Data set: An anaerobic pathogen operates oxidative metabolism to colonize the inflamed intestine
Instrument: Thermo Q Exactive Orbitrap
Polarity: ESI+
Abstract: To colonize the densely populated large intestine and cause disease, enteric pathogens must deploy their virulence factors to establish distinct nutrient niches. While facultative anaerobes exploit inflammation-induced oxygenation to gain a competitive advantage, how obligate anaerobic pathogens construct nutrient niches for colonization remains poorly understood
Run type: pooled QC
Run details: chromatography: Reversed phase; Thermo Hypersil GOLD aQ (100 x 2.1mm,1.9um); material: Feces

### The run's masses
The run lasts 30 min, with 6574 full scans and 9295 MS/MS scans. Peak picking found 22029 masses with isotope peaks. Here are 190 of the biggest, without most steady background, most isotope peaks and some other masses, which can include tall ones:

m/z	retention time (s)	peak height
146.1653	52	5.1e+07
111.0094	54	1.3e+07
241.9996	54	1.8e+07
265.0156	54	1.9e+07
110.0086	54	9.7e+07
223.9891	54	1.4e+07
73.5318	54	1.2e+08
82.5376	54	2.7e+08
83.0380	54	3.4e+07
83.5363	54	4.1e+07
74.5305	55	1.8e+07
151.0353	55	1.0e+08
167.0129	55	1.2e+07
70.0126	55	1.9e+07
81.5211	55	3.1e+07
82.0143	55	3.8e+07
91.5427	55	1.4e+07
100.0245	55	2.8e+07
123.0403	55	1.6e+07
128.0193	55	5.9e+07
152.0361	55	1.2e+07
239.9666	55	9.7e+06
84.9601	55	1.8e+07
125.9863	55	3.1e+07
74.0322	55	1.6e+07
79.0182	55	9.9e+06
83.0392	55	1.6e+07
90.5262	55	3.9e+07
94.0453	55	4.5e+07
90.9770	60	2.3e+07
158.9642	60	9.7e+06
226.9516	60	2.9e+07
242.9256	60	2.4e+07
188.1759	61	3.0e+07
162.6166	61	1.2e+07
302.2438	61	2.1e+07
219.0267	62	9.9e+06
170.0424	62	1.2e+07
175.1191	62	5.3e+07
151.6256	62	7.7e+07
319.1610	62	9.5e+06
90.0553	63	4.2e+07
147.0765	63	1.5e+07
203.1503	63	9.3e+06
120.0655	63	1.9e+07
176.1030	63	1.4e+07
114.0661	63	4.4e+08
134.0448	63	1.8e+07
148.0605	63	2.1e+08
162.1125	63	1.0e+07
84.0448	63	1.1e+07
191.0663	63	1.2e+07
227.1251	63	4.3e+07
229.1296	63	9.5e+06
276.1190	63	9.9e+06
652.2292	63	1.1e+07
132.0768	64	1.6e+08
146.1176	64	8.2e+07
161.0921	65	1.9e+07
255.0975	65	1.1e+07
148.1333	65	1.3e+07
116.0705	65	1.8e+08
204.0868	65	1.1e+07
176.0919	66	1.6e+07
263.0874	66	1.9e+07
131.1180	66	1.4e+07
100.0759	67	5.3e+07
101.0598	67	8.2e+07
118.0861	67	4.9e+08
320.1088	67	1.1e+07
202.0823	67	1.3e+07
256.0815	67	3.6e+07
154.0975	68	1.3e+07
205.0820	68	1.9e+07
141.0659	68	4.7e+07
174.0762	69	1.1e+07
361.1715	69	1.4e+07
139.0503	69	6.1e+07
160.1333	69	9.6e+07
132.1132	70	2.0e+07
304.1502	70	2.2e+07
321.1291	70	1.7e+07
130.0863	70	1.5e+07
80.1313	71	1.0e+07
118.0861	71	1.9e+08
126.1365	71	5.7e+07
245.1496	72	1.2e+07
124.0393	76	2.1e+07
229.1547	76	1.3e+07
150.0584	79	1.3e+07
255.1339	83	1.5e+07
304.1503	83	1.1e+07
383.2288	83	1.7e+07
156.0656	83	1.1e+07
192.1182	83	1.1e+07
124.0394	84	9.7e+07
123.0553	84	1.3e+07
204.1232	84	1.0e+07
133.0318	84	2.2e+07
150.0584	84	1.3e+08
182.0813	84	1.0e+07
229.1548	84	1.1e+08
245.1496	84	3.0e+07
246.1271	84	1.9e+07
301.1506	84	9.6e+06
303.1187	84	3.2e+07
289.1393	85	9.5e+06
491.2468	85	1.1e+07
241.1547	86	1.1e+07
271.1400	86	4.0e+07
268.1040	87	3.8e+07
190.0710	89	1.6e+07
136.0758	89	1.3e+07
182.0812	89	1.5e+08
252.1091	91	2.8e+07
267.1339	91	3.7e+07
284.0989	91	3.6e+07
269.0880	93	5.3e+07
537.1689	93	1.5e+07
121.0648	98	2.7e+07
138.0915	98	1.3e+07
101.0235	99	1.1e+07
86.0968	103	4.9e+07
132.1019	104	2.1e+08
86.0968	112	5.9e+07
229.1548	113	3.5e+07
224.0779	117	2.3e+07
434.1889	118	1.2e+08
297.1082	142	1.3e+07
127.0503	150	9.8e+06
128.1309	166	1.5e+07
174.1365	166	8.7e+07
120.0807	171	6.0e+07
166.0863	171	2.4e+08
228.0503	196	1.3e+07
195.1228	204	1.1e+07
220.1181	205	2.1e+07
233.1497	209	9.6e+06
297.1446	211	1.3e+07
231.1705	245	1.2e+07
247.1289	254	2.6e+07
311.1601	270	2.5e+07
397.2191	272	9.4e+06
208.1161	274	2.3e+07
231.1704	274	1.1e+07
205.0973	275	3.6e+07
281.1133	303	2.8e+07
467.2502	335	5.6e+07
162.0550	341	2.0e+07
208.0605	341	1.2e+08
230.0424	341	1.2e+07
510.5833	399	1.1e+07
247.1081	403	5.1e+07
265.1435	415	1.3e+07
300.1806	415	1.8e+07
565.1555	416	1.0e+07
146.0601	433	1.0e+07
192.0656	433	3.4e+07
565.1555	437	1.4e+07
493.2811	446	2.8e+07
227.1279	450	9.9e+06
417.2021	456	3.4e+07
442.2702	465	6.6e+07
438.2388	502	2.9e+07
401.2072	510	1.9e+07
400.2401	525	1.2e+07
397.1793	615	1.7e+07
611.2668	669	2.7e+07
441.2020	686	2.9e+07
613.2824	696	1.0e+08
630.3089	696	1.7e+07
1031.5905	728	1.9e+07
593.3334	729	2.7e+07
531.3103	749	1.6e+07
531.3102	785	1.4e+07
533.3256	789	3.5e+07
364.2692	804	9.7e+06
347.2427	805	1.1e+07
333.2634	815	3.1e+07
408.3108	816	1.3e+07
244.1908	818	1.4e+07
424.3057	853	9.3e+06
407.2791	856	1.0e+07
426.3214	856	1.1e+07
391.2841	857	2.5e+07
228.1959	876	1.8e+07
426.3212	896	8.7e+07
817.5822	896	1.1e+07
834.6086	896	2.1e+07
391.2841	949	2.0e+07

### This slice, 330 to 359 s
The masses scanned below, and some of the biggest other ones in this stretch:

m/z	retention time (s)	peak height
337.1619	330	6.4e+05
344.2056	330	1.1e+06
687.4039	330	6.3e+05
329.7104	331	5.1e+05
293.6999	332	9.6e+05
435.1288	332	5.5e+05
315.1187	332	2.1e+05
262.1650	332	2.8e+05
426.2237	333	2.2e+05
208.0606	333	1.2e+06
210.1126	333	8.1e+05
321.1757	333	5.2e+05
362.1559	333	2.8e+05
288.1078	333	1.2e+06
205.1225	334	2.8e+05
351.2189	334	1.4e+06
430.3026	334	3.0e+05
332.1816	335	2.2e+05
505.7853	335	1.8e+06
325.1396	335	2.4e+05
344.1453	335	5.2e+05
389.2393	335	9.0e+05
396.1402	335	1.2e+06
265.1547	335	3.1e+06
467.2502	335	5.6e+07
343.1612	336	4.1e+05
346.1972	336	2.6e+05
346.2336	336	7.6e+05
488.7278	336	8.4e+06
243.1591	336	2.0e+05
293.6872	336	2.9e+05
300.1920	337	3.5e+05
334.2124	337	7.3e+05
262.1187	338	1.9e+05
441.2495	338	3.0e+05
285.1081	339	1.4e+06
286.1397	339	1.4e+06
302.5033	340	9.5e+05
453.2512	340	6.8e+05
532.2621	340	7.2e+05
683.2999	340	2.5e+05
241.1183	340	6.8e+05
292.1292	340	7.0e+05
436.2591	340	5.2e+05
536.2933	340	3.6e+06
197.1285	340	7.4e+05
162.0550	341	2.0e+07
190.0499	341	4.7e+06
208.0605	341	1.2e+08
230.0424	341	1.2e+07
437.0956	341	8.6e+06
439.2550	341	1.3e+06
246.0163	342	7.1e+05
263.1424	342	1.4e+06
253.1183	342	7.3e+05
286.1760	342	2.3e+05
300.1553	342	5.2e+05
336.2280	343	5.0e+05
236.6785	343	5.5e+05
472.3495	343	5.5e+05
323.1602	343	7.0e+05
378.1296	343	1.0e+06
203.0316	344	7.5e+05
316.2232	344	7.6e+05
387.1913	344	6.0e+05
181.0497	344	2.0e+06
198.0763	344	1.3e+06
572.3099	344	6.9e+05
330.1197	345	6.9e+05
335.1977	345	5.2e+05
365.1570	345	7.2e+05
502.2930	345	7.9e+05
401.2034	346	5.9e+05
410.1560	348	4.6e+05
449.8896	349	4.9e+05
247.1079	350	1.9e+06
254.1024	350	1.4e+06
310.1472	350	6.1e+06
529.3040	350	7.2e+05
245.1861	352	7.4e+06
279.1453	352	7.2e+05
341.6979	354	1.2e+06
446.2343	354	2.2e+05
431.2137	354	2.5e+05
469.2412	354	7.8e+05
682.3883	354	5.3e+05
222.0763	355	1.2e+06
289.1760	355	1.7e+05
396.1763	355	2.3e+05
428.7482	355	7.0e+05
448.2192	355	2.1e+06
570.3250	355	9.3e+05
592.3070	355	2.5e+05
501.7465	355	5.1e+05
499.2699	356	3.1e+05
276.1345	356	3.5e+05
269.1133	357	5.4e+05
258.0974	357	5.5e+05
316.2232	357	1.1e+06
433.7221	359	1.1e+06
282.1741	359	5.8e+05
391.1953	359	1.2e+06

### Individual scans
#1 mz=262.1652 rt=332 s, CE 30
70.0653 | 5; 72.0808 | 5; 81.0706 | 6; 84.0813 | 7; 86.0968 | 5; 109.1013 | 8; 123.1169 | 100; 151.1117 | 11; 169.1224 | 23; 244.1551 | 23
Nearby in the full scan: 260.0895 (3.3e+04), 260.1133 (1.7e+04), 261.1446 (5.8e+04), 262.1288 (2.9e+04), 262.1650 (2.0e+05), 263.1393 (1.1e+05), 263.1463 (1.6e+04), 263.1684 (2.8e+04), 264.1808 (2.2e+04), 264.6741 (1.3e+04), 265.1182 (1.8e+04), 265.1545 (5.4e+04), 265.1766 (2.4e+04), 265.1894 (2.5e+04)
Ion C12H24NO5+, likely [M+H]+ of C12H23NO5; structure open. Likely class: Carboxylic acids and derivatives.
Annotated peaks:
- m/z 70.0653 C4H8N+ loss of C8H16O5
- m/z 72.0808 C4H10N+ loss of C8H14O5
- m/z 81.0706 C6H9+ loss of C6H15NO5
- m/z 84.0813 C5H10N+ loss of C7H14O5
- m/z 86.0968 C5H12N+ loss of C7H12O5
- m/z 109.1013 C8H13+ loss of C4H11NO5
- m/z 123.1169 C9H15+ loss of C3H9NO5
- m/z 151.1117 C10H15O+
- m/z 169.1224 C10H17O2+ loss of C2H7NO3
- m/z 244.1551 C12H22NO4+ loss of H2O

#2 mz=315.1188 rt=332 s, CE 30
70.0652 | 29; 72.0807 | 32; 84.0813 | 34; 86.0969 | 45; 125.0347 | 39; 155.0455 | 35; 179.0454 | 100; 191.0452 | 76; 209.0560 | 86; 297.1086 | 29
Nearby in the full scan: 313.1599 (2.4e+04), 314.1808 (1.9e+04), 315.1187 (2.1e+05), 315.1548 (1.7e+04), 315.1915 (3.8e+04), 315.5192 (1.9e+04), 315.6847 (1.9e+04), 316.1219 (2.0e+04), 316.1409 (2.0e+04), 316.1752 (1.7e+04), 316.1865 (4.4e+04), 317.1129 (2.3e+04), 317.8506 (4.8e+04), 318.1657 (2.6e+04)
Ion C13H19N2O7+, likely [M+H]+ of C13H18N2O7; structure open.
Annotated peaks:
- m/z 70.0652 C4H8N+
- m/z 72.0807 C4H10N+
- m/z 84.0813 C5H10N+
- m/z 86.0969 C5H12N+
- m/z 125.0347 C5H5N2O2+ loss of C8H14O5
- m/z 155.0455 C6H7N2O3+ loss of C7H12O4
- m/z 179.0454 C8H7N2O3+ loss of C5H12O4
- m/z 209.0560 C9H9N2O4+ loss of C4H10O3
- m/z 297.1086 C13H17N2O6+ loss of H2O

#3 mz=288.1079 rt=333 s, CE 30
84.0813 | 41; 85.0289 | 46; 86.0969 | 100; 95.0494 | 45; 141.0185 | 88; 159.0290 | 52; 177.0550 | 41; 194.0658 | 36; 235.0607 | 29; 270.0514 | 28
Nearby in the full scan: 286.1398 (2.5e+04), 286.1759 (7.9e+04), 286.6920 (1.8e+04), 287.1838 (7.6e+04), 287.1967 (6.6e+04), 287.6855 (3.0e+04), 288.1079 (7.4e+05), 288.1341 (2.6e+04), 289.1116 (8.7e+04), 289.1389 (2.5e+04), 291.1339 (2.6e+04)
The ion is C12H18NO7+.
Annotated peaks:
- m/z 85.0289 C4H5O2+
- m/z 95.0494 C6H7O+ loss of C6H11NO6
- m/z 141.0185 C6H5O4+ loss of C6H13NO3
- m/z 159.0290 C6H7O5+ loss of C6H11NO2
- m/z 177.0550 C10H9O3+
- m/z 194.0658 C6H12NO6+ loss of C6H6O
- m/z 235.0607 C12H11O5+ loss of 2 H2O + NH3

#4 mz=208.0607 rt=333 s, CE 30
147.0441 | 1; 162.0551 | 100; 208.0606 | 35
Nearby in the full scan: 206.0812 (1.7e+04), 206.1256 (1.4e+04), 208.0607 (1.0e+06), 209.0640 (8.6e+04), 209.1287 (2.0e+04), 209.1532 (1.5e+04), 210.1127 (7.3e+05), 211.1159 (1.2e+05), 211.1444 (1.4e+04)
The ion is C10H10NO4+.
Annotated peaks:
- m/z 162.0551 C9H8NO2+ loss of CH2O2
- m/z 208.0606 precursor

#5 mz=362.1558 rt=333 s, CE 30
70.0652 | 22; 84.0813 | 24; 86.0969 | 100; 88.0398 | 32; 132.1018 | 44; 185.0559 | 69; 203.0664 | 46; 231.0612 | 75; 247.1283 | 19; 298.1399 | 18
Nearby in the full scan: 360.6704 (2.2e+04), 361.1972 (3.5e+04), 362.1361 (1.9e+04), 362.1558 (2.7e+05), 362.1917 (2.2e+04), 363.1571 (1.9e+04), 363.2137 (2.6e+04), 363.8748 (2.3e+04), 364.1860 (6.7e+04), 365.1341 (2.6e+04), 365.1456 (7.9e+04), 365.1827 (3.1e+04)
Ion C14H24N3O8+, likely [M+H]+ of C14H23N3O8; structure open. Likely class: Polypeptides.
Candidates for C14H23N3O8 [M+H]+, with the chance of each:
- Asp-Asp-Leu, CC(C)CC(NC(=O)C(CC(=O)O)NC(=O)C(N)CC(=O)O)C(=O)O: 8%
- Asp-Asp-Ile, CCC(C)C(NC(=O)C(CC(=O)O)NC(=O)C(N)CC(=O)O)C(=O)O: 8%
- not listed: 84%
Annotated peaks:
- m/z 70.0652 C4H8N+
- m/z 84.0813 C5H10N+
- m/z 86.0969 C5H12N+
- m/z 88.0398 C3H6NO2+
- m/z 132.1018 C6H14NO2+
- m/z 185.0559 C7H9N2O4+ loss of C7H15NO4
- m/z 203.0664 C7H11N2O5+ loss of C7H13NO3
- m/z 231.0612 C8H11N2O6+ loss of C6H13NO2
- m/z 247.1283 C10H19N2O5+ loss of C4H5NO3
- m/z 298.1399 C13H20N3O5+ loss of CH2O2 + H2O

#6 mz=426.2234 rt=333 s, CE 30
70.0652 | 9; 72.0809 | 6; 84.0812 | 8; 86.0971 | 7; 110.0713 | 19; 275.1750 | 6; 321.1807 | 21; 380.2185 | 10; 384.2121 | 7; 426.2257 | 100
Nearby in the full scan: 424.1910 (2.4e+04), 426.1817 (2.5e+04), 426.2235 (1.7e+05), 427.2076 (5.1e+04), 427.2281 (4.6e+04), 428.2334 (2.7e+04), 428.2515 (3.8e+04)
Ion C20H32N3O7+, likely [M+H]+ of C20H31N3O7; structure open.
Annotated peaks:
- m/z 70.0652 C4H8N+
- m/z 72.0809 C4H10N+
- m/z 84.0812 C5H10N+
- m/z 86.0971 C5H12N+
- m/z 110.0713 C5H8N3+
- m/z 275.1750 C16H23N2O2+ loss of C4H9NO5
- m/z 321.1807 C17H25N2O4+ loss of C3H7NO3
- m/z 380.2185 C19H30N3O5+ loss of CH2O2
- m/z 384.2121 C18H30N3O6+ loss of C2H2O
- m/z 426.2257 precursor

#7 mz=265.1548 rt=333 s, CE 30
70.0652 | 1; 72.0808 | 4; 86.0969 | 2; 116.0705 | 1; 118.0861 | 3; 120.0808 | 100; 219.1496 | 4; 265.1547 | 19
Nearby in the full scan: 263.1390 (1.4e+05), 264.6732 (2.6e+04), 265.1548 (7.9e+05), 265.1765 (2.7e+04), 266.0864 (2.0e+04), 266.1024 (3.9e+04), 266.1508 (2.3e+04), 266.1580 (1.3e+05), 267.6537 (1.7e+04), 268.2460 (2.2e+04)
Phenylalanylvaline, C14H20N2O3, [M+H]+, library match (level 2). SMILES CC(C)C(NC(=O)C(N)Cc1ccccc1)C(=O)O. Belongs to Organic acids and derivatives / Carboxylic acids and derivatives.
Annotated peaks:
- m/z 70.0652 C4H8N+ loss of C10H13NO3
- m/z 72.0808 C4H10N+ valine immonium
- m/z 86.0969 C5H12N+ loss of C9H9NO3
- m/z 118.0861 C5H12NO2+ loss of C9H9NO
- m/z 120.0808 C8H10N+ phenylalanine immonium
- m/z 219.1496 C13H19N2O+ loss of CH2O2
- m/z 265.1547 precursor

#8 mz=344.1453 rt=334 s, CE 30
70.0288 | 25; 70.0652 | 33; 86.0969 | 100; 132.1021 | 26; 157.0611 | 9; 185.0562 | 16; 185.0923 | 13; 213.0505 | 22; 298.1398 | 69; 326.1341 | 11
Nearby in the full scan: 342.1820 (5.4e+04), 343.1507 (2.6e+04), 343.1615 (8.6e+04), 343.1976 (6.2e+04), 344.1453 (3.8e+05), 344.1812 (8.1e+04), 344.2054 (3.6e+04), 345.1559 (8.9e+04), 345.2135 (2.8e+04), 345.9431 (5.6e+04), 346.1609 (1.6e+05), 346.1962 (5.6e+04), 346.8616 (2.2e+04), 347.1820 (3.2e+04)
The ion is C14H22N3O7+. Another ion of the same compound would help confirm this.
Annotated peaks:
- m/z 70.0288 C3H4NO+
- m/z 70.0652 C4H8N+
- m/z 86.0969 C5H12N+
- m/z 132.1021 C6H14NO2+
- m/z 157.0611 C6H9N2O3+ loss of C8H13NO4
- m/z 185.0562 C7H9N2O4+ loss of C7H13NO3
- m/z 185.0923 C8H13N2O3+ loss of C6H9NO4
- m/z 213.0505 C8H9N2O5+ loss of C6H13NO2
- m/z 298.1398 C13H20N3O5+ loss of CH2O2
- m/z 326.1341 C14H20N3O6+ loss of H2O

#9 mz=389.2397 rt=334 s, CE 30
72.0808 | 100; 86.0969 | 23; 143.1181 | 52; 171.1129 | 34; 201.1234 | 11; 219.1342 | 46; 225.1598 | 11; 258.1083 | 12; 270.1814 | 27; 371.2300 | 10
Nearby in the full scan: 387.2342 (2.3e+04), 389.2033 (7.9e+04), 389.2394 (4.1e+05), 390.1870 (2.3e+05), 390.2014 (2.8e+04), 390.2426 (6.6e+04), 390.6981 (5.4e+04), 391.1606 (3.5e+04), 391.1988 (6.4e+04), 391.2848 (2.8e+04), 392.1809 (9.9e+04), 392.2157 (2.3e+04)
Ion C17H33N4O6+, likely [M+H]+ of C17H32N4O6; structure open. Likely class: Polypeptides.
Candidates for C17H32N4O6 [M+H]+, with the chance of each:
- CCC(C)C(NC(=O)CN)C(=O)NC(C(=O)NC(C(=O)O)C(C)O)C(C)C (in silico): 13%
- not listed: 87%
Annotated peaks:
- m/z 72.0808 C4H10N+
- m/z 86.0969 C5H12N+
- m/z 143.1181 C7H15N2O+
- m/z 171.1129 C8H15N2O2+
- m/z 201.1234 C9H17N2O3+ loss of C8H16N2O3
- m/z 219.1342 C9H19N2O4+ loss of C8H14N2O2
- m/z 225.1598 C12H21N2O2+ loss of C5H12N2O4
- m/z 258.1083 C10H16N3O5+ loss of C7H17NO
- m/z 270.1814 C13H24N3O3+ loss of C4H9NO3
- m/z 371.2300 C17H31N4O5+ loss of H2O

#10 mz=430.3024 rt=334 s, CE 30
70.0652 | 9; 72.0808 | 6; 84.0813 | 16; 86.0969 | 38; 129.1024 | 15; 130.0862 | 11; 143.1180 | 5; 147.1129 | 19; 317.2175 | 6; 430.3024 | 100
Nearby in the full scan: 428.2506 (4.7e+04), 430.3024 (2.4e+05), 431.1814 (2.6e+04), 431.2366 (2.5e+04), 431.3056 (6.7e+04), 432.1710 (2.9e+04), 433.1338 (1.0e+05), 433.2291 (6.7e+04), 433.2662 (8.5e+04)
Ion C20H40N5O5+, likely [M+H]+ of C20H39N5O5; structure open.
Annotated peaks:
- m/z 70.0652 C4H8N+
- m/z 72.0808 C4H10N+
- m/z 84.0813 C5H10N+
- m/z 86.0969 C5H12N+
- m/z 129.1024 C6H13N2O+
- m/z 130.0862 C6H12NO2+
- m/z 143.1180 C7H15N2O+
- m/z 147.1129 C6H15N2O2+
- m/z 430.3024 precursor

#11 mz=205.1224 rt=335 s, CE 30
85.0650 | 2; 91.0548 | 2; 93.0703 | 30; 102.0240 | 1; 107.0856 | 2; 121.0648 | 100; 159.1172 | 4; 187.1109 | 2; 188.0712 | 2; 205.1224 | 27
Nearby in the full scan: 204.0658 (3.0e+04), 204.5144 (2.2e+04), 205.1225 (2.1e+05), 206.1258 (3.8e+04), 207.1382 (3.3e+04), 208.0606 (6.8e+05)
The ion is C13H17O2+.
Annotated peaks:
- m/z 93.0703 C7H9+ loss of C6H8O2
- m/z 121.0648 C8H9O+ loss of C5H8O
- m/z 159.1172 C12H15+ loss of CH2O2
- m/z 205.1224 precursor

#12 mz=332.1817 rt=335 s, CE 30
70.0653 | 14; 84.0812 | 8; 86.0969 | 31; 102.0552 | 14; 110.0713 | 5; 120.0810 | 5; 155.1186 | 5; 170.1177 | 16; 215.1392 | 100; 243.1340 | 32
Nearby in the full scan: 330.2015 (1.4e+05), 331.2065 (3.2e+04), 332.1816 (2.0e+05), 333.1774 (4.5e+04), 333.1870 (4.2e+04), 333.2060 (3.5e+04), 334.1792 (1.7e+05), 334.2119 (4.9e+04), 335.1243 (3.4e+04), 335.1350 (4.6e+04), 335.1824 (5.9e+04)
Ion C14H26N3O6+, likely [M+H]+ of C14H25N3O6; structure open.
Annotated peaks:
- m/z 70.0653 C4H8N+
- m/z 84.0812 C5H10N+
- m/z 86.0969 C5H12N+
- m/z 102.0552 C4H8NO2+
- m/z 110.0713 C5H8N3+
- m/z 120.0810 C8H10N+
- m/z 155.1186 C8H15N2O+ loss of C6H11NO5
- m/z 170.1177 C9H16NO2+ loss of C5H10N2O4
- m/z 215.1392 C10H19N2O3+ loss of C4H7NO3
- m/z 243.1340 C11H19N2O4+ loss of C3H7NO2

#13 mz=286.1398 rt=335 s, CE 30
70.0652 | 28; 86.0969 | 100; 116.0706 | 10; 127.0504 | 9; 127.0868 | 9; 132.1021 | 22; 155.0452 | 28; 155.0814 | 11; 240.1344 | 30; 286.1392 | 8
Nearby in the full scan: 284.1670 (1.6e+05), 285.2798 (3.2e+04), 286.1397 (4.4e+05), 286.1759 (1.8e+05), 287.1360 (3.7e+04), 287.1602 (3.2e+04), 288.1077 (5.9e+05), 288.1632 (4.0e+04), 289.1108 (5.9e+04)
Ion C12H20N3O5+, likely [M+H]+ of C12H19N3O5; structure open. Likely class: Carboxylic acids and derivatives.
Candidates for C12H19N3O5 [M+H]+, with the chance of each:
- CC(C)CC(NC(=O)CCC1NC(=O)NC1=O)C(=O)O: 25%
- not listed: 75%
Annotated peaks:
- m/z 70.0652 C4H8N+
- m/z 86.0969 C5H12N+
- m/z 116.0706 C5H10NO2+ loss of C7H10N2O3
- m/z 127.0504 C5H7N2O2+ loss of C7H13NO3
- m/z 127.0868 C6H11N2O+ loss of C6H9NO4
- m/z 132.1021 C6H14NO2+ loss of C6H6N2O3
- m/z 155.0452 C6H7N2O3+ loss of C6H13NO2
- m/z 155.0814 C7H11N2O2+ loss of C5H9NO3
- m/z 240.1344 C11H18N3O3+ loss of CH2O2
- m/z 286.1392 precursor

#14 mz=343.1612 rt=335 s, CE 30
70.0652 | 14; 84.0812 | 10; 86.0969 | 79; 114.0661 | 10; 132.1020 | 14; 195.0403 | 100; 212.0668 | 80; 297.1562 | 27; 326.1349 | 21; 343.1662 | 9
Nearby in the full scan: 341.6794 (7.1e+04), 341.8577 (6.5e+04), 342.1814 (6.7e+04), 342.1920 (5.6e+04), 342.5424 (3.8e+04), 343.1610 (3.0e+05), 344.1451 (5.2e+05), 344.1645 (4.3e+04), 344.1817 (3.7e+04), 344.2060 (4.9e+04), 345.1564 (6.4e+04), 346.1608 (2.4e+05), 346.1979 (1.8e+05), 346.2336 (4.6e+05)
Ion C14H23N4O6+, likely [M+H]+ of C14H22N4O6; structure open.
Annotated peaks:
- m/z 70.0652 C4H8N+
- m/z 84.0812 C5H10N+
- m/z 86.0969 C5H12N+
- m/z 114.0661 C4H8N3O+
- m/z 132.1020 C6H14NO2+
- m/z 195.0403 C8H7N2O4+ loss of C6H16N2O2
- m/z 212.0668 C8H10N3O4+ loss of C6H13NO2
- m/z 297.1562 C13H21N4O4+ loss of CH2O2
- m/z 326.1349 C14H20N3O6+ loss of NH3

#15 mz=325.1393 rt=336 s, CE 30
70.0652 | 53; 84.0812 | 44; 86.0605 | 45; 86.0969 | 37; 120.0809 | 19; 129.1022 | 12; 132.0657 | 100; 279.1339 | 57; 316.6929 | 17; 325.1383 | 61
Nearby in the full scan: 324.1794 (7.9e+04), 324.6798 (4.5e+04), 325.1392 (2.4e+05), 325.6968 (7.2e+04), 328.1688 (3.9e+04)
Ion C15H21N2O6+, likely [M+H]+ of C15H20N2O6; structure open.
Annotated peaks:
- m/z 70.0652 C4H8N+
- m/z 84.0812 C5H10N+
- m/z 86.0605 C4H8NO+
- m/z 86.0969 C5H12N+
- m/z 120.0809 C8H10N+
- m/z 129.1022 C6H13N2O+ loss of C9H8O5
- m/z 132.0657 C5H10NO3+ loss of C10H11NO3
- m/z 279.1339 C14H19N2O4+ loss of CH2O2
- m/z 325.1383 precursor

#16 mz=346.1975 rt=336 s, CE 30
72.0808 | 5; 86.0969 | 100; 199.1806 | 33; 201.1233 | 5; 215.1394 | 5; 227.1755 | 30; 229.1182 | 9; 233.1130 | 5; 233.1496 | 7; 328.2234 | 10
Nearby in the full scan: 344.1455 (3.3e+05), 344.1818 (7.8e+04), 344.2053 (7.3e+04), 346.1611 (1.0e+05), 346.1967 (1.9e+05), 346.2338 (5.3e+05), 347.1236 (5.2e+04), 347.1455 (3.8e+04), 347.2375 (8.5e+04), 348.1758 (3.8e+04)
Ion C15H28N3O6+, likely [M+H]+ of C15H27N3O6; structure open.
Candidates for C15H27N3O6 [M+H]+, with the chance of each:
- Leu-Asp-Val, CC(C)CC(N)C(=O)NC(CC(=O)O)C(=O)NC(C(=O)O)C(C)C: 16%
- Ile-Asp-Val, CCC(C)C(N)C(=O)NC(CC(=O)O)C(=O)NC(C(=O)O)C(C)C: 6%
- Glu-Val-Val, CC(C)C(NC(=O)C(NC(=O)C(N)CCC(=O)O)C(C)C)C(=O)O: 5%
- Asp-Leu-Val, CC(C)CC(NC(=O)C(N)CC(=O)O)C(=O)NC(C(=O)O)C(C)C: 4%
- not listed: 69%
Annotated peaks:
- m/z 72.0808 C4H10N+
- m/z 86.0969 C5H12N+
- m/z 199.1806 C11H23N2O+ loss of C4H5NO5
- m/z 201.1233 C9H17N2O3+ loss of C6H11NO3
- m/z 215.1394 C10H19N2O3+ loss of C5H9NO3
- m/z 227.1755 C12H23N2O2+ loss of C3H5NO4
- m/z 229.1182 C10H17N2O4+ loss of C5H11NO2
- m/z 233.1130 C9H17N2O5+ loss of C6H11NO
- m/z 233.1496 C10H21N2O4+ loss of C5H7NO2

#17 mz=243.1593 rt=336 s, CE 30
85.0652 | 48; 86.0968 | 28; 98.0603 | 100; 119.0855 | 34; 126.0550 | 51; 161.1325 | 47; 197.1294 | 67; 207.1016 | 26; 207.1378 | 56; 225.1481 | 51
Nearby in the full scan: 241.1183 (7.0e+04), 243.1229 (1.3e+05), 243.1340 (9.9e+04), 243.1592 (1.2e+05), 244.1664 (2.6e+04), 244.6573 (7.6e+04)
Neutral losses: H2O to 225.1481, 2 H2O to 207.1378. By mass alone: 86.0968 C5H12N+, 85.0652 C5H9O+. Often a marker: 86.0968 (leucine or isoleucine immonium); isomers are possible. The spectrum may be mixed.

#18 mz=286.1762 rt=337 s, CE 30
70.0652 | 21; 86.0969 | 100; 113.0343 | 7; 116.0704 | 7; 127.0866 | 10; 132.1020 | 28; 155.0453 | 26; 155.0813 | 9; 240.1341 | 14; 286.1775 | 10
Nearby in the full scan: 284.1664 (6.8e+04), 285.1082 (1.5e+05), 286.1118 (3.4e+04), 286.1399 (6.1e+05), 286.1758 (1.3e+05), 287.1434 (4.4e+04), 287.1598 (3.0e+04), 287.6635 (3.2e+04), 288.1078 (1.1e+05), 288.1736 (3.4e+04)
Ion C13H24N3O4+, likely [M+H]+ of C13H23N3O4; structure open.
Annotated peaks:
- m/z 70.0652 C4H8N+
- m/z 86.0969 C5H12N+
- m/z 113.0343 C4H5N2O2+ loss of C9H19NO2
- m/z 116.0704 C5H10NO2+ loss of C8H14N2O2
- m/z 127.0866 C6H11N2O+ loss of C7H13NO3
- m/z 132.1020 C6H14NO2+ loss of C7H10N2O2
- m/z 155.0453 C6H7N2O3+ loss of C7H17NO
- m/z 155.0813 C7H11N2O2+ loss of C6H13NO2
- m/z 240.1341 C11H18N3O3+ loss of C2H6O
- m/z 286.1775 precursor

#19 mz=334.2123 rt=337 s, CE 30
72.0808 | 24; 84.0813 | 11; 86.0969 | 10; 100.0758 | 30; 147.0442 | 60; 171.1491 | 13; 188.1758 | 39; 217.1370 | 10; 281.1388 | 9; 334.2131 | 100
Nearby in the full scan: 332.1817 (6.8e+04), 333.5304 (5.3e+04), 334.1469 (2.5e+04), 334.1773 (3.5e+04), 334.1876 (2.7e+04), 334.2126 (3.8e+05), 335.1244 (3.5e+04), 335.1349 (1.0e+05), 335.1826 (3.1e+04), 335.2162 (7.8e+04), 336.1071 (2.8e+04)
Ion C18H28N3O3+, likely [M+H]+ of C18H27N3O3; structure open. Likely class: Cinnamic acids and derivatives.
Candidates for C18H27N3O3 [M+H]+, with the chance of each:
- CC(=O)NCCCNCCCCNC(=O)C=Cc1ccc(O)cc1 (in silico): 19%
- not listed: 81%
Annotated peaks:
- m/z 72.0808 C4H10N+
- m/z 84.0813 C5H10N+
- m/z 86.0969 C5H12N+
- m/z 100.0758 C5H10NO+
- m/z 147.0442 C9H7O2+ loss of C9H21N3O
- m/z 171.1491 C9H19N2O+ loss of C9H9NO2
- m/z 188.1758 C9H22N3O+ loss of C9H6O2
- m/z 334.2131 precursor

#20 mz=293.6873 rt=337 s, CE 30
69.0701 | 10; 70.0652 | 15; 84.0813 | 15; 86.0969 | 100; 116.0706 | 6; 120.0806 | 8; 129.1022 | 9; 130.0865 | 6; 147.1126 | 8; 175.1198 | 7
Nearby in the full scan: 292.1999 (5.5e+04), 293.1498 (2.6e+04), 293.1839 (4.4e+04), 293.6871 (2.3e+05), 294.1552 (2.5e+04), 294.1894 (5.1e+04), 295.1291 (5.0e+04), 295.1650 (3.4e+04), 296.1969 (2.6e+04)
By mass alone: 86.0969 C5H12N+, 84.0813 C5H10N+, 70.0652 C4H8N+, 69.0701 C5H9+. Often a marker: 86.0969 (leucine or isoleucine immonium); isomers are possible.

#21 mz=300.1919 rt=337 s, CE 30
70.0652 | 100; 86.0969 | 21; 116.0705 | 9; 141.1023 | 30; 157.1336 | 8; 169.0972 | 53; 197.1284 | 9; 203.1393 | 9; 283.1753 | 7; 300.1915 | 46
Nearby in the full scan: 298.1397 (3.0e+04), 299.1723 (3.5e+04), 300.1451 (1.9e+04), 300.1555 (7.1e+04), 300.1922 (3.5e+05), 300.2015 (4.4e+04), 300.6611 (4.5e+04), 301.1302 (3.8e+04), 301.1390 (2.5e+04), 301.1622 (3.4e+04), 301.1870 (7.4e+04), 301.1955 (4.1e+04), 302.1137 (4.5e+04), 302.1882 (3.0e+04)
Ion C14H26N3O4+, likely [M+H]+ of C14H25N3O4; structure open. Likely class: Carboxylic acids and derivatives.
Candidates for C14H25N3O4 [M+H]+, with the chance of each:
- Ala-Ile-Pro, CCC(C)C(NC(=O)C(C)N)C(=O)N1CCCC1C(=O)O: 20%
- Ala-Leu-Pro, CC(C)CC(NC(=O)C(C)N)C(=O)N1CCCC1C(=O)O: 7%
- not listed: 73%
Annotated peaks:
- m/z 70.0652 C4H8N+
- m/z 86.0969 C5H12N+
- m/z 116.0705 C5H10NO2+ loss of C9H16N2O2
- m/z 141.1023 C7H13N2O+ loss of C7H13NO3
- m/z 157.1336 C8H17N2O+ loss of C6H9NO3
- m/z 169.0972 C8H13N2O2+ loss of C6H13NO2
- m/z 197.1284 C10H17N2O2+ loss of C4H9NO2
- m/z 203.1393 C9H19N2O3+ loss of C5H7NO
- m/z 300.1915 precursor

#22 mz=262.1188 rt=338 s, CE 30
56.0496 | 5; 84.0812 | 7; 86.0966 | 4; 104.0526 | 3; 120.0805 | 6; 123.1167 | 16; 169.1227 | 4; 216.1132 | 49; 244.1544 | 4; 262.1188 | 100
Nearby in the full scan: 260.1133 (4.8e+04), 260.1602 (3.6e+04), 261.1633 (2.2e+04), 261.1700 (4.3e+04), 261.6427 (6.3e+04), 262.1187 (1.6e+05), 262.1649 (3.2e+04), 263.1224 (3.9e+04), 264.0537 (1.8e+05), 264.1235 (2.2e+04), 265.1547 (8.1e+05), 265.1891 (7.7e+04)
Ion formula probably C13H16N3O3+.
Annotated peaks:
- m/z 56.0496 C3H6N+
- m/z 84.0812 C5H10N+ loss of C8H6N2O3
- m/z 86.0966 C5H12N+ loss of C8H4N2O3
- m/z 120.0805 C8H10N+ loss of C5H6N2O3
- m/z 216.1132 C12H14N3O+ loss of CH2O2
- m/z 262.1188 precursor

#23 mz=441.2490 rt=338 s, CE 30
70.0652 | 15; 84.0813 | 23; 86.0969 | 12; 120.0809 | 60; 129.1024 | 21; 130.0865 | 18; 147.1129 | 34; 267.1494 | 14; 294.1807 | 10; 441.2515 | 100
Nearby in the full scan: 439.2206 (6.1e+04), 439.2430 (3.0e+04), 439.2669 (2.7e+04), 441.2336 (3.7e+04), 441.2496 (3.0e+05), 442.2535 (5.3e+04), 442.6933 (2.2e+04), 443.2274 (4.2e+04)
[M+H]+ of C24H32N4O4; probably phenylalanylphenylalanyllysine, NCCCCC(NC(=O)C(Cc1ccccc1)NC(=O)C(N)Cc1ccccc1)C(=O)O or a near isomer. Likely class: Polypeptides.
Annotated peaks:
- m/z 70.0652 C4H8N+
- m/z 84.0813 C5H10N+
- m/z 86.0969 C5H12N+
- m/z 120.0809 C8H10N+
- m/z 129.1024 C6H13N2O+
- m/z 130.0865 C6H12NO2+
- m/z 147.1129 C6H15N2O2+
- m/z 267.1494 C17H19N2O+ loss of C7H14N2O3
- m/z 294.1807 C15H24N3O3+ loss of C9H9NO
- m/z 441.2515 precursor

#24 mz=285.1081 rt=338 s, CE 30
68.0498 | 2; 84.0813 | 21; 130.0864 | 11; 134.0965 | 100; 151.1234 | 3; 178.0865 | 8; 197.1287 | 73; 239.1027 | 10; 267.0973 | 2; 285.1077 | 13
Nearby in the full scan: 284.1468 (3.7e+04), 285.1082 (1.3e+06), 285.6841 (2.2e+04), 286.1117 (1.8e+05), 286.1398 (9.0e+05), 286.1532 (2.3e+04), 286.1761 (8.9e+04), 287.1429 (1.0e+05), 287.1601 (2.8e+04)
Ion C12H17N2O6+; neutral C12H16N2O6, RDBE 6; structure open.
Annotated peaks:
- m/z 84.0813 C5H10N+
- m/z 130.0864 C6H12NO2+ loss of C6H5NO4
- m/z 134.0965 C9H12N+ loss of C3H5NO6
- m/z 178.0865 C10H12NO2+ loss of C2H5NO4
- m/z 197.1287 C10H17N2O2+ loss of C2O4
- m/z 239.1027 C11H15N2O4+ loss of CH2O2
- m/z 285.1077 precursor

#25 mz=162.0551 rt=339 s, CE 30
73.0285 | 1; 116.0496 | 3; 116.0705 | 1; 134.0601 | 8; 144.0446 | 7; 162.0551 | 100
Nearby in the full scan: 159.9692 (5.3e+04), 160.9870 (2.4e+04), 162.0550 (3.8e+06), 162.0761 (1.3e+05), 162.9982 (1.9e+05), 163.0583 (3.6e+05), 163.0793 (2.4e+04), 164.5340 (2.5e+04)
The ion is C9H8NO2+.
Annotated peaks:
- m/z 73.0285 C3H5O2+ loss of C6H3N
- m/z 116.0496 C8H6N+ loss of CH2O2
- m/z 134.0601 C8H8NO+ loss of CO
- m/z 144.0446 C9H6NO+ loss of H2O
- m/z 162.0551 precursor

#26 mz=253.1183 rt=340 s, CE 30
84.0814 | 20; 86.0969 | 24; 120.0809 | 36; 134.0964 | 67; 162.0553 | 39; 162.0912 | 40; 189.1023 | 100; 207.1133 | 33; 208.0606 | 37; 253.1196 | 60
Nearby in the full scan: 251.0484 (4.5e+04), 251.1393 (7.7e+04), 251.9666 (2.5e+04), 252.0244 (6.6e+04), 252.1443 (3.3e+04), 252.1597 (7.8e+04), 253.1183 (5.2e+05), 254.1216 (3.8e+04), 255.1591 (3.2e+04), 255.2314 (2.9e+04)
The ion is C12H17N2O4+.
Annotated peaks:
- m/z 84.0814 C5H10N+ loss of C7H7NO4
- m/z 86.0969 C5H12N+ loss of C7H5NO4
- m/z 120.0809 C8H10N+ loss of C4H7NO4
- m/z 134.0964 C9H12N+ loss of C3H5NO4
- m/z 162.0553 C9H8NO2+ loss of C3H9NO2
- m/z 162.0912 C10H12NO+ loss of C2H5NO3
- m/z 189.1023 C11H13N2O+ loss of CH2O2 + H2O
- m/z 207.1133 C11H15N2O2+ loss of CH2O2
- m/z 208.0606 C10H10NO4+ loss of C2H7N
- m/z 253.1196 precursor

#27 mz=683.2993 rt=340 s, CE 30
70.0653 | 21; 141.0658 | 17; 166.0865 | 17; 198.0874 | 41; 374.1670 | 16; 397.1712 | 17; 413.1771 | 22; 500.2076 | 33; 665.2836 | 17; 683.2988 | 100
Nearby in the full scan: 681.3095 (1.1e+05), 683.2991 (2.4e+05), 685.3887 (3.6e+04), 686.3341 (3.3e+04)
By mass alone: 166.0865 C9H12NO2+, 141.0658 C6H9N2O2+, 70.0653 C4H8N+. Often a marker: 70.0653 (proline immonium); isomers are possible.

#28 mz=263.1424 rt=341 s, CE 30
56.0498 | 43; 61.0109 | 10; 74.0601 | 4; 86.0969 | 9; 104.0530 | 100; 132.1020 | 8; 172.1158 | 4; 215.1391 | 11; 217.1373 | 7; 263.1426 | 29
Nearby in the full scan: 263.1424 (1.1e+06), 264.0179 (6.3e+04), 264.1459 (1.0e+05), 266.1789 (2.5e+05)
Ion C11H23N2O3S+, likely [M+H]+ of C11H22N2O3S; structure open. Likely class: Carboxylic acids and derivatives.
Annotated peaks:
- m/z 56.0498 C3H6N+
- m/z 61.0109 C2H5S+
- m/z 86.0969 C5H12N+ loss of C6H11NO3S
- m/z 104.0530 C4H10NS+ loss of C7H13NO3
- m/z 132.1020 C6H14NO2+ loss of C5H9NOS
- m/z 215.1391 C10H19N2O3+ loss of CH4S
- m/z 217.1373 C10H21N2OS+ loss of CH2O2
- m/z 263.1426 precursor

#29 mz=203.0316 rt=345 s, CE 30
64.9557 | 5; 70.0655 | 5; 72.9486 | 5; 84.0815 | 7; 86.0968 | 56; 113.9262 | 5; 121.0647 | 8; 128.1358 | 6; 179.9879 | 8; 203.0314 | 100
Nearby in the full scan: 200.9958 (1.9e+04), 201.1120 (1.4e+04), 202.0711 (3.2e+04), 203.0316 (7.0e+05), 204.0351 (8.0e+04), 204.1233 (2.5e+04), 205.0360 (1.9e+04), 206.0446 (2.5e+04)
By mass alone: 70.0655 C4H8N+.

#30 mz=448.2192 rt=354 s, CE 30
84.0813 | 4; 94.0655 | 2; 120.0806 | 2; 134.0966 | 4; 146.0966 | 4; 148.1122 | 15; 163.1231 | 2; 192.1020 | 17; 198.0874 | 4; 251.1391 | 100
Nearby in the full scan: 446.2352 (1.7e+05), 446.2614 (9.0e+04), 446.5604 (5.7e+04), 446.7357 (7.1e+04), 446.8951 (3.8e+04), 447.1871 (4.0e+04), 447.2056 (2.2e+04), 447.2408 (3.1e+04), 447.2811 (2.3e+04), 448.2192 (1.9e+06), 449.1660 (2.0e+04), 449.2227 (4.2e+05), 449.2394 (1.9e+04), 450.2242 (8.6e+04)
By mass alone: 148.1122 C10H14N+.

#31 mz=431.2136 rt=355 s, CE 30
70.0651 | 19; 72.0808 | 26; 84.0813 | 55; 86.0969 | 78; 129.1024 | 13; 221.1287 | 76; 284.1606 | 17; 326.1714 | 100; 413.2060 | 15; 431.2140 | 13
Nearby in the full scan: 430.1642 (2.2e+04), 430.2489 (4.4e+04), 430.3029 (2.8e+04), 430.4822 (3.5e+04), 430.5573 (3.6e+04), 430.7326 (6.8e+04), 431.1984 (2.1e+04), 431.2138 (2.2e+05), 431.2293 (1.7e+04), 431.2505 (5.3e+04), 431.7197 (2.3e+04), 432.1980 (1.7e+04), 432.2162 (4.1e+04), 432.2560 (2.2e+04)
Ion C18H31N4O8+, likely [M+H]+ of C18H30N4O8; structure open.
Annotated peaks:
- m/z 70.0651 C4H8N+
- m/z 72.0808 C4H10N+
- m/z 84.0813 C5H10N+
- m/z 86.0969 C5H12N+
- m/z 129.1024 C6H13N2O+
- m/z 221.1287 C12H17N2O2+
- m/z 284.1606 C13H22N3O4+ loss of C5H9NO4
- m/z 326.1714 C15H24N3O5+ loss of C3H7NO3
- m/z 431.2140 precursor

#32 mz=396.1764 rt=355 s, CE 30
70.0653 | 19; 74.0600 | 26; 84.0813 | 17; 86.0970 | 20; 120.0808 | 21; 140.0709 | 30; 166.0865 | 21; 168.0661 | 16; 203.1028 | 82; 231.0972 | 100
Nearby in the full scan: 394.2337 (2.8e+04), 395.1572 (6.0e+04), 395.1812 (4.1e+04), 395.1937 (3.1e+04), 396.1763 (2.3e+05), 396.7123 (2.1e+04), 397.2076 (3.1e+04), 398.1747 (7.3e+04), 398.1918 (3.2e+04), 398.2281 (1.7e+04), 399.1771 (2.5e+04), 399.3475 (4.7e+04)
Tentatively Thr-Glu-Phe, CC(O)C(N)C(=O)NC(CCC(=O)O)C(=O)NC(Cc1ccccc1)C(=O)O or a related isomer (C18H25N3O7, [M+H]+).
Annotated peaks:
- m/z 70.0653 C4H8N+
- m/z 74.0600 C3H8NO+
- m/z 84.0813 C5H10N+
- m/z 86.0970 C5H12N+
- m/z 120.0808 C8H10N+
- m/z 140.0709 C7H10NO2+
- m/z 166.0865 C9H12NO2+
- m/z 168.0661 C8H10NO3+
- m/z 203.1028 C8H15N2O4+ loss of C10H11NO3
- m/z 231.0972 C9H15N2O5+ loss of C9H11NO2

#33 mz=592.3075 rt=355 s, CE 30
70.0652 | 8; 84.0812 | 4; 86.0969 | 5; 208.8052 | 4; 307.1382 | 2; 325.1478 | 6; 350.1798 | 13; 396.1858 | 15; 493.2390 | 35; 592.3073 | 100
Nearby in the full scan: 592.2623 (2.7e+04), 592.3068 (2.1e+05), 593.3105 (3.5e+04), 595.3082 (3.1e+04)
Ion formula probably C25H43N7NaO8+.
Annotated peaks:
- m/z 70.0652 C4H8N+
- m/z 84.0812 C5H10N+
- m/z 86.0969 C5H12N+
- m/z 396.1858 C15H27N5NaO6+ loss of C10H16N2O2
- m/z 493.2390 C20H34N6NaO7+ loss of C5H9NO
- m/z 592.3073 precursor

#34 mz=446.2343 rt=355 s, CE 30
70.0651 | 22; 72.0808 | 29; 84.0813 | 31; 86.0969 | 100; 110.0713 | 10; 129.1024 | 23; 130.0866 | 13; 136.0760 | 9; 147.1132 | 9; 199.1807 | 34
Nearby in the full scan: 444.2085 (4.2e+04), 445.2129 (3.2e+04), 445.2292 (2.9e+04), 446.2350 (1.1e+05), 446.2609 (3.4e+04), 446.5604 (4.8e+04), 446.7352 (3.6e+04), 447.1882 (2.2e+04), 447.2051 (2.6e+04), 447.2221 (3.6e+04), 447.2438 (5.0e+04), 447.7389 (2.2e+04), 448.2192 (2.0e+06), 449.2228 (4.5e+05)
By mass alone: 147.1132 C6H15N2O2+, 136.0760 C8H10NO+, 130.0866 C6H12NO2+, 129.1024 C6H13N2O+, 110.0713 C5H8N3+, 86.0969 C5H12N+, 84.0813 C5H10N+, 72.0808 C4H10N+, 70.0651 C4H8N+. Often a marker: 84.0813 (lysine or pipecolate immonium), 70.0651 (proline immonium); isomers are possible. The spectrum may be mixed.

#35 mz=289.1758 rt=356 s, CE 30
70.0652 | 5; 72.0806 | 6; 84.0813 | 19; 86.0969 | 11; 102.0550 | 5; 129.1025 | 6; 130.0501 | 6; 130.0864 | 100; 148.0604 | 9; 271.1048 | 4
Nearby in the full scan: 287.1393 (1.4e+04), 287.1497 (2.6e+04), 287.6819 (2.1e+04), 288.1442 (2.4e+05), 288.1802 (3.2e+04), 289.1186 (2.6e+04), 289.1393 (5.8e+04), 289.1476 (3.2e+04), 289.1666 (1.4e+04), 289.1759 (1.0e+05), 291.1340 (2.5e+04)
Ion C13H25N2O5+, likely [M+H]+ of C13H24N2O5; structure open. Likely class: Carboxylic acids and derivatives. The spectrum may be mixed.
Annotated peaks:
- m/z 70.0652 C4H8N+
- m/z 72.0806 C4H10N+
- m/z 84.0813 C5H10N+
- m/z 86.0969 C5H12N+
- m/z 102.0550 C4H8NO2+ loss of C9H17NO3
- m/z 129.1025 C6H13N2O+ loss of C7H12O4
- m/z 130.0501 C5H8NO3+ loss of C8H17NO2
- m/z 130.0864 C6H12NO2+ loss of C7H13NO3
- m/z 148.0604 C5H10NO4+ loss of C8H15NO

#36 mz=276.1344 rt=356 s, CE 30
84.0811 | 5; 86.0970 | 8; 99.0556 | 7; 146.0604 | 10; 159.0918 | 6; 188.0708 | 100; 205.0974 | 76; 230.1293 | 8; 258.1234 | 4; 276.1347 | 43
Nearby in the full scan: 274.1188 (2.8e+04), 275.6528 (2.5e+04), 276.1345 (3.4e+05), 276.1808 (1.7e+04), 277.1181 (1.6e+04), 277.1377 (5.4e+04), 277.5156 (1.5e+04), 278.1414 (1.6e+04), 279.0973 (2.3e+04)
[M+H]+ of C14H17N3O3; probably Alanyl-tryptophan, CC(N)C(=O)NC(Cc1c[nH]c2ccccc12)C(=O)O or a near isomer. Likely class: Carboxylic acids and derivatives.
Annotated peaks:
- m/z 84.0811 C5H10N+ loss of C9H8N2O3
- m/z 86.0970 C5H12N+ loss of C9H6N2O3
- m/z 99.0556 C4H7N2O+ loss of C10H11NO2
- m/z 146.0604 C9H8NO+ loss of C5H10N2O2
- m/z 159.0918 C10H11N2+ loss of C4H7NO3
- m/z 188.0708 C11H10NO2+ loss of C3H8N2O
- m/z 205.0974 C11H13N2O2+ loss of C3H5NO
- m/z 230.1293 C13H16N3O+ loss of CH2O2
- m/z 258.1234 C14H16N3O2+ loss of H2O
- m/z 276.1347 precursor

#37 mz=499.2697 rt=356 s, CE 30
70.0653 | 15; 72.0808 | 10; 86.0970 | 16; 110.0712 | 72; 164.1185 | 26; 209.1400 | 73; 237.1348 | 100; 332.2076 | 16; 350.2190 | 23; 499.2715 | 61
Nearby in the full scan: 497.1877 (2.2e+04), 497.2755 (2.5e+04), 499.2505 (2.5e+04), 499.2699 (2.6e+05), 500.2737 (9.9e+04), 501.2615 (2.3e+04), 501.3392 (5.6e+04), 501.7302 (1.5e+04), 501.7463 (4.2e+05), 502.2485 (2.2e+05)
Ion C22H39N6O5S+, likely [M+H]+ of C22H38N6O5S; structure open.
Annotated peaks:
- m/z 70.0653 C4H8N+
- m/z 72.0808 C4H10N+
- m/z 86.0970 C5H12N+
- m/z 110.0712 C5H8N3+
- m/z 164.1185 C9H14N3+
- m/z 209.1400 C10H17N4O+
- m/z 237.1348 C11H17N4O2+
- m/z 332.2076 C17H26N5O2+ loss of C5H13NO3S
- m/z 350.2190 C17H28N5O3+ loss of C5H11NO2S
- m/z 499.2715 precursor

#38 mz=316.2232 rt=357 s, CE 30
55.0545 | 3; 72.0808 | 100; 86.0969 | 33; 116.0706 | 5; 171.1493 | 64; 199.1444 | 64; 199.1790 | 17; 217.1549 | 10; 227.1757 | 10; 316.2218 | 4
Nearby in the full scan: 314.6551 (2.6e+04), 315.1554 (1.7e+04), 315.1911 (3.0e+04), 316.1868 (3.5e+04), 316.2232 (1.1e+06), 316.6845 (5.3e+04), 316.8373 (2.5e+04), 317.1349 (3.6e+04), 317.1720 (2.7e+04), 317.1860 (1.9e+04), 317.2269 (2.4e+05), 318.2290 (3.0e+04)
[M+H]+ of C15H29N3O4; probably CC(C)C(N)C(=O)NC(C(=O)NC(C(=O)O)C(C)C)C(C)C or a near isomer.
Annotated peaks:
- m/z 72.0808 C4H10N+
- m/z 86.0969 C5H12N+
- m/z 116.0706 C5H10NO2+
- m/z 171.1493 C9H19N2O+ loss of C6H11NO3
- m/z 199.1444 C10H19N2O2+ loss of C5H11NO2
- m/z 217.1549 C10H21N2O3+ loss of C5H9NO
- m/z 227.1757 C12H23N2O2+ loss of C3H7NO2
- m/z 316.2218 precursor

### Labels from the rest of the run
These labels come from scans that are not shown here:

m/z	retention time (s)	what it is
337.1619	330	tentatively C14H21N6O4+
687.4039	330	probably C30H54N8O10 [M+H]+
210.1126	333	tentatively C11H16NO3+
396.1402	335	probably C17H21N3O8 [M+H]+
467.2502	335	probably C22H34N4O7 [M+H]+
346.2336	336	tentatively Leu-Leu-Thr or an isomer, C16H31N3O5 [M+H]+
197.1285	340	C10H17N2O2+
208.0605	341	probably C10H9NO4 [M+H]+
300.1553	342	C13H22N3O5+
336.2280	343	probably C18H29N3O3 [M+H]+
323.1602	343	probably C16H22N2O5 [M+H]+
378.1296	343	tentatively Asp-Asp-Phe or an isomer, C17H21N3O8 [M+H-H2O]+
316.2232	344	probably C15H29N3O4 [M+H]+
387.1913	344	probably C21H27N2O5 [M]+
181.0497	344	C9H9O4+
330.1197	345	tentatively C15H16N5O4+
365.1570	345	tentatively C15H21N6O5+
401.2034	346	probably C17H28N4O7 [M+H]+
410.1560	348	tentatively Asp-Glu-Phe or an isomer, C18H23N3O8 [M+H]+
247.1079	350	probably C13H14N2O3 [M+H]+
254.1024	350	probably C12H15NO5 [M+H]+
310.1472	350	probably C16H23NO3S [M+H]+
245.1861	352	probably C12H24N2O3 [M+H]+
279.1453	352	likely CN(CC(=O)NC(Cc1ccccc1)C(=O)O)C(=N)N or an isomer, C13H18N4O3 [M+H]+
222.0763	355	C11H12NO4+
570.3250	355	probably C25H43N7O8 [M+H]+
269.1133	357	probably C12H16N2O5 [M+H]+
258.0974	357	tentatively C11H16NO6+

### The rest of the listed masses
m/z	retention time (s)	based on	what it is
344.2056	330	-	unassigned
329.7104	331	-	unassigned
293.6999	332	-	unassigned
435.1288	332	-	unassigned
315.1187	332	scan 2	probably C13H18N2O7 [M+H]+
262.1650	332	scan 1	probably C12H23NO5 [M+H]+
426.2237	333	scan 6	probably C20H31N3O7 [M+H]+
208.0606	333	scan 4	C10H10NO4+
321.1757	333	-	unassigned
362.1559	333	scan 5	probably C14H23N3O8 [M+H]+
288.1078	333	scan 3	C12H18NO7+
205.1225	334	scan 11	C13H17O2+
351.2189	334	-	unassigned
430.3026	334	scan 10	probably C20H39N5O5 [M+H]+
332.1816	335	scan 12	probably C14H25N3O6 [M+H]+
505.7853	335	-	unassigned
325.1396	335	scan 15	probably C15H20N2O6 [M+H]+
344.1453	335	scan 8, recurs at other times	probably C14H22N3O7+ (perhaps background, or a peak's tail)
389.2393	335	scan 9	probably C17H32N4O6 [M+H]+
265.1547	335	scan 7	putatively Phenylalanylvaline, C14H20N2O3 [M+H]+
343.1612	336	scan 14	probably C14H22N4O6 [M+H]+
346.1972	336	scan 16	probably C15H27N3O6 [M+H]+
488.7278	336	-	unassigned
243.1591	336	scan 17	unassigned
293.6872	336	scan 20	unassigned
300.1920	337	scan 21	probably C14H25N3O4 [M+H]+
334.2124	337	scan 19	probably C18H27N3O3 [M+H]+
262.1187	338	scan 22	tentatively C13H16N3O3+
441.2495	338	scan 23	likely phenylalanylphenylalanyllysine or an isomer, C24H32N4O4 [M+H]+
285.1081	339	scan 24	C12H17N2O6+
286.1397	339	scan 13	probably C12H19N3O5 [M+H]+
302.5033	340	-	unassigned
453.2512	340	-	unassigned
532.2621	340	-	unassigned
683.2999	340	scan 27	unassigned
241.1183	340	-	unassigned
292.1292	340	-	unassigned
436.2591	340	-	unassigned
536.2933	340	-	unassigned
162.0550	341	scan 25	C9H8NO2+
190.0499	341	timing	probably [M+H-H2O]+ of the molecule that gives 208.0605 (C10H9NO4)
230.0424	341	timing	probably [M+Na]+ of the molecule that gives 208.0605 (C10H9NO4)
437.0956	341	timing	probably [2M+Na]+ of the molecule that gives 208.0605 (C10H9NO4)
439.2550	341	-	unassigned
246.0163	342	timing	probably [M+K]+ of the molecule that gives 208.0605 (C10H9NO4)
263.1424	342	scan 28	probably C11H22N2O3S [M+H]+
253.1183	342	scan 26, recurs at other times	C12H17N2O4+ (perhaps background, or a peak's tail)
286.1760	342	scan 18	probably C13H23N3O4 [M+H]+
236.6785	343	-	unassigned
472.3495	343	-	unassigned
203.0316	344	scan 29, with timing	probably [M+Na]+ of the molecule that gives 181.0497 (C9H8O4)
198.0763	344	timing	probably [M+NH4]+ of the molecule that gives 181.0497 (C9H8O4)
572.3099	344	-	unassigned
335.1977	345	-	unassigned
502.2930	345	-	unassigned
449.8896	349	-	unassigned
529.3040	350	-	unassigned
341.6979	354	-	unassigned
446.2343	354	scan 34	unassigned
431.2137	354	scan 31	probably C18H30N4O8 [M+H]+
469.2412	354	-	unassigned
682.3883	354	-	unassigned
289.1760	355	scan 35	probably C13H24N2O5 [M+H]+ (the spectrum may be mixed)
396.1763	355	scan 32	tentatively Thr-Glu-Phe or an isomer, C18H25N3O7 [M+H]+
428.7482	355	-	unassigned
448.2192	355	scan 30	unassigned
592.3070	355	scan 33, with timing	probably [M+Na]+ of the molecule that gives 570.3250 (C25H43N7O8)
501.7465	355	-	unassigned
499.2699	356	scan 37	probably C22H38N6O5S [M+H]+
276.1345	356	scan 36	likely Alanyl-tryptophan or an isomer, C14H17N3O3 [M+H]+
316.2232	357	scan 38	likely CC(C)C(N)C(=O)NC(C(=O)NC(C(=O)O)C(C)C)C(C)C or an isomer, C15H29N3O4 [M+H]+
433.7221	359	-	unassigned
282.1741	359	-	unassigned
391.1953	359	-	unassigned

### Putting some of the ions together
- At 341 s, 5 masses probably come from one molecule, C10H9NO4: 208.0605 [M+H]+, 230.0424 [M+Na]+, 246.0163 [M+K]+, 190.0499 [M+H-H2O]+ and 437.0956 [2M+Na]+.
- At 344 s, 3 masses probably come from one molecule, C9H8O4: 181.0497 [M+H]+, 203.0316 [M+Na]+ and 198.0763 [M+NH4]+.
- At 355 s, 2 masses probably come from one molecule, C25H43N7O8: 570.3250 [M+H]+ and 592.3070 [M+Na]+.